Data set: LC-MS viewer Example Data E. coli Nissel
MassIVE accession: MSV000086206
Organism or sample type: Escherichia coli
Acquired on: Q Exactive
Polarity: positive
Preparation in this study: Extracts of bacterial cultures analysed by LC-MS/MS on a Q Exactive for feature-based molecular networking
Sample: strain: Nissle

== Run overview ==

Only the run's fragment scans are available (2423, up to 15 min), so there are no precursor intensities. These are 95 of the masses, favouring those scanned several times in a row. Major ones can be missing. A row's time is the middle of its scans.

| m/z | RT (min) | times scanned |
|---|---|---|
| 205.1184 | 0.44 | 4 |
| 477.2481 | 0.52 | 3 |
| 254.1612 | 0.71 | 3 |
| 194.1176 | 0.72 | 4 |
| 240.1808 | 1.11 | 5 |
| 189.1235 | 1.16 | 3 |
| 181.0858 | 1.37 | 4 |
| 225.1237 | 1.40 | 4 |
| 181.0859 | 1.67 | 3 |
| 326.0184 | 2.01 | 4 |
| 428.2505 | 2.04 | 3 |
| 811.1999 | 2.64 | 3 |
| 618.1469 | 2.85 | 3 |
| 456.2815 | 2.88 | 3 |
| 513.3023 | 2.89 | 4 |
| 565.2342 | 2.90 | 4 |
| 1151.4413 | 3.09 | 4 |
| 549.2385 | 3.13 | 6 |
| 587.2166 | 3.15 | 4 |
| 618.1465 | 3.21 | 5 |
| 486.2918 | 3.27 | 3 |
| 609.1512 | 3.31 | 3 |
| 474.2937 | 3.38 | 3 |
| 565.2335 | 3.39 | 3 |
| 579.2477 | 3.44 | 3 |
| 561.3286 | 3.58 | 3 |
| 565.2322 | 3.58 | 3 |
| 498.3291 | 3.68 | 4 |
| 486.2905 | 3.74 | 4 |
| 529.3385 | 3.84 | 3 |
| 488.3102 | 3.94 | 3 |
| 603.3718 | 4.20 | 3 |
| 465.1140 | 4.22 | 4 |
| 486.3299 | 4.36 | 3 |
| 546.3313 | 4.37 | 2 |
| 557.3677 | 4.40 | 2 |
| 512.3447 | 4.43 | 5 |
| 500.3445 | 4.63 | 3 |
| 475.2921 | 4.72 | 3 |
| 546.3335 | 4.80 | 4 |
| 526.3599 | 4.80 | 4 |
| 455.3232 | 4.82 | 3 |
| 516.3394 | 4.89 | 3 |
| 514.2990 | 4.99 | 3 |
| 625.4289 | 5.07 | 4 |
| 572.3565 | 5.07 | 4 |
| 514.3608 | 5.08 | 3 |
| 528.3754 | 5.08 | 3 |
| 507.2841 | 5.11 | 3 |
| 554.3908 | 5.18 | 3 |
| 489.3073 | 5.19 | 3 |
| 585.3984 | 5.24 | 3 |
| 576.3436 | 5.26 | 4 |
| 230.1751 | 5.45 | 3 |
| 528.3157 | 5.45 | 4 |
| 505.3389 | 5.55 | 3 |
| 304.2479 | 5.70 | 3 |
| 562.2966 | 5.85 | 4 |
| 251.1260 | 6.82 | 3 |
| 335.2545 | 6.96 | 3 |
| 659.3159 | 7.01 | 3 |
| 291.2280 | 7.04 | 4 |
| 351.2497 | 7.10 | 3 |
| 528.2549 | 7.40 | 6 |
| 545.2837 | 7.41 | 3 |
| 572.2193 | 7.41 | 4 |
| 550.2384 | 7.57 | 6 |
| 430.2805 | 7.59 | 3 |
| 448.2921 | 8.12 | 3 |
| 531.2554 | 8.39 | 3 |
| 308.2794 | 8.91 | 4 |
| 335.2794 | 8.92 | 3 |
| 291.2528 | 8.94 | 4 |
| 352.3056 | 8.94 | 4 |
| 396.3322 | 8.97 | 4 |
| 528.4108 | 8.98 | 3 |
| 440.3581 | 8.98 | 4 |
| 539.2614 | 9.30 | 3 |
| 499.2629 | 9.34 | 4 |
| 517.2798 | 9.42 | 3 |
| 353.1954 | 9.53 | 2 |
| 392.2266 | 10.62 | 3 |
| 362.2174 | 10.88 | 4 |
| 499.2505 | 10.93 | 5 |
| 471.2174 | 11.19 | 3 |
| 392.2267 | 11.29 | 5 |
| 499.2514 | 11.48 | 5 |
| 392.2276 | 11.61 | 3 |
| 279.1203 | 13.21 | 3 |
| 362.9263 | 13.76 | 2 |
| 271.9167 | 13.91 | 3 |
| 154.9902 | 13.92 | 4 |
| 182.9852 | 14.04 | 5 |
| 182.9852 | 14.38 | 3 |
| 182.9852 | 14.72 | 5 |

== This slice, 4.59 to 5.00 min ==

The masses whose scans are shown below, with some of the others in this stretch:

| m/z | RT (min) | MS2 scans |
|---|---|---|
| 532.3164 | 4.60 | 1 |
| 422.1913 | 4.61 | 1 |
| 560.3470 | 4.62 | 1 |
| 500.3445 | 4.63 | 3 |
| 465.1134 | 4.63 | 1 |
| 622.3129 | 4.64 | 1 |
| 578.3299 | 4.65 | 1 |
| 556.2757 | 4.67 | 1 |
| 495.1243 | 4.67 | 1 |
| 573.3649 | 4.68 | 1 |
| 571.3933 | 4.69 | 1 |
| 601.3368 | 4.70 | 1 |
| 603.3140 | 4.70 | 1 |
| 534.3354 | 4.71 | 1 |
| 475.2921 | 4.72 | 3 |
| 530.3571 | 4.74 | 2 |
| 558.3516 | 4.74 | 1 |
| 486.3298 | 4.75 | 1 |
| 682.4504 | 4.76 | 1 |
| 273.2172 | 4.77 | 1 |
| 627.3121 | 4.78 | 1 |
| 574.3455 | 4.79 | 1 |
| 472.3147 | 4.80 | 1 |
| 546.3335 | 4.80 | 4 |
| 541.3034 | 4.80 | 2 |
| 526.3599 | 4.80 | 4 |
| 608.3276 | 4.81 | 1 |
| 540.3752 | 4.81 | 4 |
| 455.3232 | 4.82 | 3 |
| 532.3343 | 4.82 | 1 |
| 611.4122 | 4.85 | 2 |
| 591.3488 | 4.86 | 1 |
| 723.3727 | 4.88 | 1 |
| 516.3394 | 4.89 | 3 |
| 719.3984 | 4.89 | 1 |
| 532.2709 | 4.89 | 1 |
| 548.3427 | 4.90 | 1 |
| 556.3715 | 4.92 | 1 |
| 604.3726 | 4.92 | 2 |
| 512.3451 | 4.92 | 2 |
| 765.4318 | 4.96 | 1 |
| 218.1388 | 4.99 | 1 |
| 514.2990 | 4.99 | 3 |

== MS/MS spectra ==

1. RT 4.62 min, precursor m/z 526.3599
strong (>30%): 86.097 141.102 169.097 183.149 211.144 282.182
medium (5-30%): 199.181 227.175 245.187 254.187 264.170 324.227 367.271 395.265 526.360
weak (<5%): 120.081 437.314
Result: Likely formula C26H47N5O6 ([M+H]+, ion C26H48N5O6+). (p = 0.99). Class: Polypeptides.
Fragment ions:
- 86.097 = C5H12N+
- 120.081 = C8H10N+
- 141.102 = C7H13N2O+
- 169.097 = C8H13N2O2+
- 183.149 = C10H19N2O+
- 199.181 = C11H23N2O+
- 211.144 = C11H19N2O2+
- 227.175 = C12H23N2O2+
- 245.187 = C12H25N2O3+
- 254.187 = C13H24N3O2+
- 264.170 = C14H22N3O2+
- 282.182 = C14H24N3O3+
- 324.227 = C17H30N3O3+
- 367.271 = C19H35N4O3+
- 395.265 = C20H35N4O4+
- 526.360 = C26H48N5O6+ (precursor)
Chance of each structure for C26H47N5O6 [M+H]+:
- 0.13 CC(C)CC(N)C(=O)N1CCCC1C(=O)NC(C)C(=O)NC(CC(C)C)C(=O)NC(CC(C)C)C(=O)O
- 0.87 other

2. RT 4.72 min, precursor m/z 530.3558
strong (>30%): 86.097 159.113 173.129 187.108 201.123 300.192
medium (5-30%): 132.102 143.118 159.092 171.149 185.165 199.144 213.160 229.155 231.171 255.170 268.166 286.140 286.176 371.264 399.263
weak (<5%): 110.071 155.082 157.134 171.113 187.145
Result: Likely formula C25H47N5O7 ([M+H]+, ion C25H48N5O7+). (p = 0.99).
Fragment ions:
- 86.097 = C5H12N+
- 110.071 = C5H8N3+
- 132.102 = C6H14NO2+
- 143.118 = C7H15N2O+
- 155.082 = C7H11N2O2+
- 157.134 = C8H17N2O+
- 159.092 = C10H11N2+
- 159.113 = C7H15N2O2+
- 171.113 = C8H15N2O2+
- 171.149 = C9H19N2O+
- 173.129 = C8H17N2O2+
- 185.165 = C10H21N2O+
- 187.108 = C8H15N2O3+
- 187.145 = C9H19N2O2+
- 199.144 = C10H19N2O2+
- 201.123 = C9H17N2O3+
- 213.160 = C11H21N2O2+
- 229.155 = C11H21N2O3+
- 231.171 = C11H23N2O3+
- 255.170 = C13H23N2O3+
- 268.166 = C13H22N3O3+
- 286.140 = C12H20N3O5+
- 286.176 = C13H24N3O4+
- 300.192 = C14H26N3O4+
- 371.264 = C18H35N4O4+

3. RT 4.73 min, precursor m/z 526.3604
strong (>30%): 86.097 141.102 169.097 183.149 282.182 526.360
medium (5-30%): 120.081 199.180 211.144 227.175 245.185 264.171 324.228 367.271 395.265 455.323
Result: Likely formula C26H47N5O6 ([M+H]+, ion C26H48N5O6+). (p = 0.99). Class: Polypeptides.
Fragment ions:
- 86.097 = C5H12N+
- 120.081 = C8H10N+
- 141.102 = C7H13N2O+
- 169.097 = C8H13N2O2+
- 183.149 = C10H19N2O+
- 199.180 = C11H23N2O+
- 211.144 = C11H19N2O2+
- 227.175 = C12H23N2O2+
- 245.185 = C12H25N2O3+
- 264.171 = C14H22N3O2+
- 282.182 = C14H24N3O3+
- 324.228 = C17H30N3O3+
- 367.271 = C19H35N4O3+
- 395.265 = C20H35N4O4+
- 455.323 = C23H43N4O5+ (C3H5NO lost)
- 526.360 = C26H48N5O6+ (precursor)
Chance of each structure for C26H47N5O6 [M+H]+:
- 0.13 CC(C)CC(N)C(=O)N1CCCC1C(=O)NC(C)C(=O)NC(CC(C)C)C(=O)NC(CC(C)C)C(=O)O
- 0.87 other

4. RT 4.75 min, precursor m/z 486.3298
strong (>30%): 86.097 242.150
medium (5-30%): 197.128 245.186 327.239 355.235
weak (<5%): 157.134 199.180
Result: Likely formula C23H43N5O6 ([M+H]+, ion C23H44N5O6+). (p = 0.97).
Fragment ions:
- 86.097 = C5H12N+
- 157.134 = C8H17N2O+
- 197.128 = C10H17N2O2+
- 199.180 = C11H23N2O+
- 242.150 = C11H20N3O3+
- 245.186 = C12H25N2O3+
- 327.239 = C16H31N4O3+
- 355.235 = C17H31N4O4+

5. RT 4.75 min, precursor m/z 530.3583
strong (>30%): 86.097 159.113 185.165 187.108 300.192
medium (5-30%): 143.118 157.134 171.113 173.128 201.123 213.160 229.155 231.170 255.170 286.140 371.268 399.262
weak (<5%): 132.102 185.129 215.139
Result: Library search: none. Candidate ion formulas, none certain: C30H48N3O5+ 0.41. Low-mass fragments fit 173.128 C8H17N2O2+, 171.113 C8H15N2O2+, 159.113 C7H15N2O2+, 157.134 C8H17N2O+, 143.118 C7H15N2O+, 86.097 C5H12N+. Often a marker: 86.097 (leucine or isoleucine immonium); isomers are possible.

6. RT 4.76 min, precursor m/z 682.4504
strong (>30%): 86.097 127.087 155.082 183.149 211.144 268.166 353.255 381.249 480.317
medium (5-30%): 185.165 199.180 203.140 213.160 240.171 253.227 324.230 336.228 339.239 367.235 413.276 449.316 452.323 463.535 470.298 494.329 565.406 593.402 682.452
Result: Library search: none. No formula scored well. Low-mass fragments fit 155.082 C7H11N2O2+, 127.087 C6H11N2O+, 86.097 C5H12N+. Often a marker: 86.097 (leucine or isoleucine immonium); isomers are possible.

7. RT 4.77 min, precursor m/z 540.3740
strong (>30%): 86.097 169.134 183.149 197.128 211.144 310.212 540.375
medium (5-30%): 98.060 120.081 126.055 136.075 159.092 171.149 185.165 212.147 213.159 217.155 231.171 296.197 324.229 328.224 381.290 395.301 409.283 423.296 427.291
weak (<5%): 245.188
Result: Likely formula C27H49N5O6 ([M+H]+, ion C27H50N5O6+). (p = 0.99). Class: Polypeptides.
Fragment ions:
- 86.097 = C5H12N+
- 98.060 = C5H8NO+
- 120.081 = C8H10N+
- 126.055 = C6H8NO2+
- 136.075 = C8H10NO+
- 159.092 = C10H11N2+
- 169.134 = C9H17N2O+
- 171.149 = C9H19N2O+
- 183.149 = C10H19N2O+
- 185.165 = C10H21N2O+
- 197.128 = C10H17N2O2+
- 211.144 = C11H19N2O2+
- 213.159 = C11H21N2O2+
- 217.155 = C10H21N2O3+
- 231.171 = C11H23N2O3+
- 296.197 = C15H26N3O3+
- 310.212 = C16H28N3O3+
- 324.229 = C17H30N3O3+
- 328.224 = C16H30N3O4+
- 381.290 = C25H37N2O+
- 395.301 = C21H39N4O3+
- 423.296 = C22H39N4O4+
- 427.291 = C21H39N4O5+
- 540.375 = C27H50N5O6+ (precursor)

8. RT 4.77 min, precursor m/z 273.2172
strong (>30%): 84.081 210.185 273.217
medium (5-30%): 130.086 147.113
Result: Likely formula C14H28N2O3 ([M+H]+, ion C14H29N2O3+). (p = 0.99). Class: Carboxylic acids and derivatives.
Fragment ions:
- 84.081 = C5H10N+
- 130.086 = C6H12NO2+
- 147.113 = C6H15N2O2+
- 210.185 = C13H24NO+ (CH5NO2 lost)
- 273.217 = C14H29N2O3+ (precursor)

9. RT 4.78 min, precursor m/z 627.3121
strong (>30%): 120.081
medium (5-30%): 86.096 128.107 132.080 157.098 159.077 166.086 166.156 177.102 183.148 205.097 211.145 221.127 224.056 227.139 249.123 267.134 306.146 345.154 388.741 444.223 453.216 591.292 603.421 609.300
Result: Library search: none. Candidate ion formulas, none certain: C30H47N2O12+ 0.63. If right, neutral C30H46N2O12, [M+H]+. Under C30H47N2O12+: fragments: 609.300 C30H45N2O11+, 591.292 C30H43N2O10+, 444.223 C21H34NO9+, 345.154 C16H25O8+, 267.134 C13H19N2O4+, 249.123 C13H17N2O3+, 227.139 C11H19N2O3+, 224.056 C10H10NO5+, 211.145 C11H19N2O2+, 205.097 C11H13N2O2+, 183.148 C10H19N2O+, 177.102 C10H13N2O+, 166.086 C9H12NO2+, 159.077 C6H11N2O3+, 157.098 C7H13N2O2+, 132.080 C9H10N+, 128.107 C7H14NO+, 120.081 C8H10N+, 86.096 C5H12N+.

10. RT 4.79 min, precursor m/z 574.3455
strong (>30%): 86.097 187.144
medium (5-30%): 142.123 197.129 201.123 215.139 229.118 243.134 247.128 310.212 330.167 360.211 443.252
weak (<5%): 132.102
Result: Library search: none. No formula scored well. Low-mass fragments fit 142.123 C8H16NO+, 86.097 C5H12N+. Often a marker: 86.097 (leucine or isoleucine immonium); isomers are possible.

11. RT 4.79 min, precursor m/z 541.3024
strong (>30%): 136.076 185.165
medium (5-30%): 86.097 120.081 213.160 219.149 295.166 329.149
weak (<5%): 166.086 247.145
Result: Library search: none. Candidate ion formulas, none certain: C29H41N4O6+ 0.16. Low-mass fragments fit 136.076 C8H10NO+, 120.081 C8H10N+, 86.097 C5H12N+. Often a marker: 136.076 (tyrosine immonium), 120.081 (phenylalanine immonium), 86.097 (leucine or isoleucine immonium); isomers are possible.

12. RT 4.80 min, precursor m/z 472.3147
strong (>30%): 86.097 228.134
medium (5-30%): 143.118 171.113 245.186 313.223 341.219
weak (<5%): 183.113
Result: Likely formula C22H41N5O6 ([M+H]+, ion C22H42N5O6+). (p = 0.97).
Fragment ions:
- 86.097 = C5H12N+
- 143.118 = C7H15N2O+
- 171.113 = C8H15N2O2+
- 183.113 = C9H15N2O2+
- 228.134 = C10H18N3O3+
- 245.186 = C12H25N2O3+
- 313.223 = C15H29N4O3+
- 341.219 = C16H29N4O4+

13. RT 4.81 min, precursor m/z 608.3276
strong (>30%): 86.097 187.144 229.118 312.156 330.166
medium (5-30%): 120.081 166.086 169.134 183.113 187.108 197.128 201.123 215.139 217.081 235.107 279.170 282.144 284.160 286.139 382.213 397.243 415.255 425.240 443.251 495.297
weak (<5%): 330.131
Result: Likely formula C29H45N5O9 ([M+H]+, ion C29H46N5O9+). (p = 0.92).
Fragment ions:
- 86.097 = C5H12N+
- 120.081 = C8H10N+
- 166.086 = C9H12NO2+
- 169.134 = C9H17N2O+
- 183.113 = C9H15N2O2+
- 187.108 = C8H15N2O3+
- 187.144 = C9H19N2O2+
- 197.128 = C10H17N2O2+
- 201.123 = C9H17N2O3+
- 215.139 = C10H19N2O3+
- 217.081 = C8H13N2O5+
- 229.118 = C10H17N2O4+
- 235.107 = C12H15N2O3+
- 279.170 = C15H23N2O3+
- 282.144 = C13H20N3O4+
- 284.160 = C13H22N3O4+
- 286.139 = C12H20N3O5+
- 312.156 = C14H22N3O5+
- 330.131 = C13H20N3O7+
- 330.166 = C14H24N3O6+
- 382.213 = C22H28N3O3+
- 415.255 = C19H35N4O6+
- 425.240 = C20H33N4O6+
- 443.251 = C20H35N4O7+

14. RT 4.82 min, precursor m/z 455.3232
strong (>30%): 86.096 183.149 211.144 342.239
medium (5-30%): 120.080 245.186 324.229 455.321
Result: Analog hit: diprotin A | CCC(C)C(N)C(=O)N1CCCC1C(=O)NC(C(=O)O)C(C)CC | [M+H]+ | delta +113.0841 | +C6H11NO. (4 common, 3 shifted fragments) Likely C23H42N4O5, observed as [M+H]+. Most simply a leucine or isoleucine residue added, position undetermined. The scaffold is a hypothesis.
Fragment ions:
- 86.096 = C5H12N+
- 183.149 = C10H19N2O+
- 211.144 = C11H19N2O2+
- 245.186 = C12H25N2O3+
- 324.229 = C17H30N3O3+
- 342.239 = C17H32N3O4+
- 455.321 = C23H43N4O5+ (precursor)

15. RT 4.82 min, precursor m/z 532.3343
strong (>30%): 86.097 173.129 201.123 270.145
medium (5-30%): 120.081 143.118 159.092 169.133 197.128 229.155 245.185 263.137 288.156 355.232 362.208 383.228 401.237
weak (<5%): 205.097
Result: Likely formula C24H45N5O8 ([M+H]+, ion C24H46N5O8+). (p = 0.97). Class: Carboxylic acids and derivatives.
Fragment ions:
- 86.097 = C5H12N+
- 120.081 = C8H10N+
- 143.118 = C7H15N2O+
- 159.092 = C10H11N2+
- 169.133 = C9H17N2O+
- 173.129 = C8H17N2O2+
- 197.128 = C10H17N2O2+
- 201.123 = C9H17N2O3+
- 205.097 = C11H13N2O2+
- 229.155 = C11H21N2O3+
- 245.185 = C12H25N2O3+
- 270.145 = C12H20N3O4+
- 288.156 = C12H22N3O5+
- 355.232 = C16H35O8+
- 362.208 = C21H30O5+•
- 383.228 = C18H31N4O5+

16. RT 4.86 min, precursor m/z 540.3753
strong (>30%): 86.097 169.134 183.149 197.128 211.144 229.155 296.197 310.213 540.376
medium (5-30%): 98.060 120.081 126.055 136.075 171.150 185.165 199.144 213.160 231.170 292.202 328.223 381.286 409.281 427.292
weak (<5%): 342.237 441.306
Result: Likely formula C27H49N5O6 ([M+H]+, ion C27H50N5O6+). (p = 1.00). Class: Polypeptides.
Fragment ions:
- 86.097 = C5H12N+
- 98.060 = C5H8NO+
- 120.081 = C8H10N+
- 126.055 = C6H8NO2+
- 136.075 = C8H10NO+
- 169.134 = C9H17N2O+
- 171.150 = C9H19N2O+
- 183.149 = C10H19N2O+
- 185.165 = C10H21N2O+
- 197.128 = C10H17N2O2+
- 199.144 = C10H19N2O2+
- 211.144 = C11H19N2O2+
- 213.160 = C11H21N2O2+
- 229.155 = C11H21N2O3+
- 231.170 = C11H23N2O3+
- 292.202 = C16H26N3O2+
- 296.197 = C15H26N3O3+
- 310.213 = C16H28N3O3+
- 328.223 = C16H30N3O4+
- 381.286 = C20H37N4O3+
- 409.281 = C21H37N4O4+
- 427.292 = C21H39N4O5+
- 441.306 = C22H41N4O5+ (C5H9NO lost)
- 540.376 = C27H50N5O6+ (precursor)

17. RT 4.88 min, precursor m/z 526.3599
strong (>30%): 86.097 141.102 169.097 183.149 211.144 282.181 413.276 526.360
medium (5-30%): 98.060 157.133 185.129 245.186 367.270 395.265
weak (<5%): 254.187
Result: Likely formula C26H47N5O6 ([M+H]+, ion C26H48N5O6+). (p = 0.99). Class: Polypeptides.
Fragment ions:
- 86.097 = C5H12N+
- 98.060 = C5H8NO+
- 141.102 = C7H13N2O+
- 157.133 = C8H17N2O+
- 169.097 = C8H13N2O2+
- 183.149 = C10H19N2O+
- 185.129 = C9H17N2O2+
- 211.144 = C11H19N2O2+
- 245.186 = C12H25N2O3+
- 254.187 = C13H24N3O2+
- 282.181 = C14H24N3O3+
- 367.270 = C19H35N4O3+
- 395.265 = C20H35N4O4+
- 413.276 = C20H37N4O5+
- 526.360 = C26H48N5O6+ (precursor)
Chance of each structure for C26H47N5O6 [M+H]+:
- 0.13 CC(C)CC(N)C(=O)N1CCCC1C(=O)NC(C)C(=O)NC(CC(C)C)C(=O)NC(CC(C)C)C(=O)O
- 0.87 other

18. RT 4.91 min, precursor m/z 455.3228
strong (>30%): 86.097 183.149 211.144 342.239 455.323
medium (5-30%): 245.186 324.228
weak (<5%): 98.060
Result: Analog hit: diprotin A | CCC(C)C(N)C(=O)N1CCCC1C(=O)NC(C(=O)O)C(C)CC | [M+H]+ | delta +113.0841 | +C6H11NO. 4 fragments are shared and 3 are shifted. So [M+H]+ of C23H42N4O5. Reads as a leucine or isoleucine residue added. The link is tentative.
Fragment ions:
- 86.097 = C5H12N+
- 98.060 = C5H8NO+
- 183.149 = C10H19N2O+
- 211.144 = C11H19N2O2+
- 245.186 = C12H25N2O3+
- 324.228 = C17H30N3O3+
- 342.239 = C17H32N3O4+
- 455.323 = C23H43N4O5+ (precursor)

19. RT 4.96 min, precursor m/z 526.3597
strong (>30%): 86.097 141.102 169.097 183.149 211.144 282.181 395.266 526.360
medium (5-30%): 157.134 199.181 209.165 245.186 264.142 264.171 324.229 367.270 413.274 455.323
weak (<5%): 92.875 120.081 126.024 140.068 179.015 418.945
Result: Likely formula C26H47N5O6 ([M+H]+, ion C26H48N5O6+). (p = 0.99). Class: Polypeptides.
Fragment ions:
- 86.097 = C5H12N+
- 120.081 = C8H10N+
- 141.102 = C7H13N2O+
- 157.134 = C8H17N2O+
- 169.097 = C8H13N2O2+
- 183.149 = C10H19N2O+
- 199.181 = C11H23N2O+
- 209.165 = C12H21N2O+
- 211.144 = C11H19N2O2+
- 245.186 = C12H25N2O3+
- 264.171 = C14H22N3O2+
- 282.181 = C14H24N3O3+
- 324.229 = C17H30N3O3+
- 367.270 = C19H35N4O3+
- 395.266 = C20H35N4O4+
- 455.323 = C23H43N4O5+ (C3H5NO lost)
- 526.360 = C26H48N5O6+ (precursor)
Chance of each structure for C26H47N5O6 [M+H]+:
- 0.13 CC(C)CC(N)C(=O)N1CCCC1C(=O)NC(C)C(=O)NC(CC(C)C)C(=O)NC(CC(C)C)C(=O)O
- 0.87 other

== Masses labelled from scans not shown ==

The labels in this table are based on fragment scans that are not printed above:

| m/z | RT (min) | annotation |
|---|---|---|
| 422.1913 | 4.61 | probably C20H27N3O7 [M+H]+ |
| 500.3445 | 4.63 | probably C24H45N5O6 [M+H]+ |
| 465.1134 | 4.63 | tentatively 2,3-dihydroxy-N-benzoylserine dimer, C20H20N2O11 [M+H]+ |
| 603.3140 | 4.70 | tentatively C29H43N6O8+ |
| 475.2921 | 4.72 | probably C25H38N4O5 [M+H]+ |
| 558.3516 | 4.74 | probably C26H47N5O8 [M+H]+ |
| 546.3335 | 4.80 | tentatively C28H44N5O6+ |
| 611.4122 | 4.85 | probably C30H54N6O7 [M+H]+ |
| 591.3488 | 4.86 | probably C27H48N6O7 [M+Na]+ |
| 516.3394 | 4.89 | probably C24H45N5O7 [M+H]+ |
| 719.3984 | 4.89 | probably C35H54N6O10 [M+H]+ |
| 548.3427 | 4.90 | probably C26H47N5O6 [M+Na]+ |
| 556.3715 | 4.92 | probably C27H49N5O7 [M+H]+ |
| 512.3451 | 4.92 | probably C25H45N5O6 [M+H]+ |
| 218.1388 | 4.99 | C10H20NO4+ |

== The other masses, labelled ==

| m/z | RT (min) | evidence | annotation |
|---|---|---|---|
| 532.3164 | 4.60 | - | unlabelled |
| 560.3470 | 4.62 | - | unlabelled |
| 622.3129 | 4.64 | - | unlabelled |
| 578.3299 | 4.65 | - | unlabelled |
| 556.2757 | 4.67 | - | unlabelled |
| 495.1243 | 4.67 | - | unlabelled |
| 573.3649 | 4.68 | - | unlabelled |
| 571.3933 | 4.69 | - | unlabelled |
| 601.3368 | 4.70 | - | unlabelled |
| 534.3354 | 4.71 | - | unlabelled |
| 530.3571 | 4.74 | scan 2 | probably C25H47N5O7 [M+H]+ |
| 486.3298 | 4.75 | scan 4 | probably C23H43N5O6 [M+H]+ |
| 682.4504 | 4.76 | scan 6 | unlabelled |
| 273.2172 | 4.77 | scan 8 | probably C14H28N2O3 [M+H]+ |
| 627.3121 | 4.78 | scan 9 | unlabelled |
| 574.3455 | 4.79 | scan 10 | unlabelled |
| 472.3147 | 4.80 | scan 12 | probably C22H41N5O6 [M+H]+ |
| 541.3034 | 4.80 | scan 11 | unlabelled |
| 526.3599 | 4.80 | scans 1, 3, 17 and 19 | probably C26H47N5O6 [M+H]+ |
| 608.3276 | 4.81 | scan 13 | probably C29H45N5O9 [M+H]+ |
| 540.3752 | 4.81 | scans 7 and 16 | probably C27H49N5O6 [M+H]+ |
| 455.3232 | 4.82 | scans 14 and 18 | probably C23H42N4O5 [M+H]+ |
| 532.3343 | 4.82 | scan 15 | probably C24H45N5O8 [M+H]+ |
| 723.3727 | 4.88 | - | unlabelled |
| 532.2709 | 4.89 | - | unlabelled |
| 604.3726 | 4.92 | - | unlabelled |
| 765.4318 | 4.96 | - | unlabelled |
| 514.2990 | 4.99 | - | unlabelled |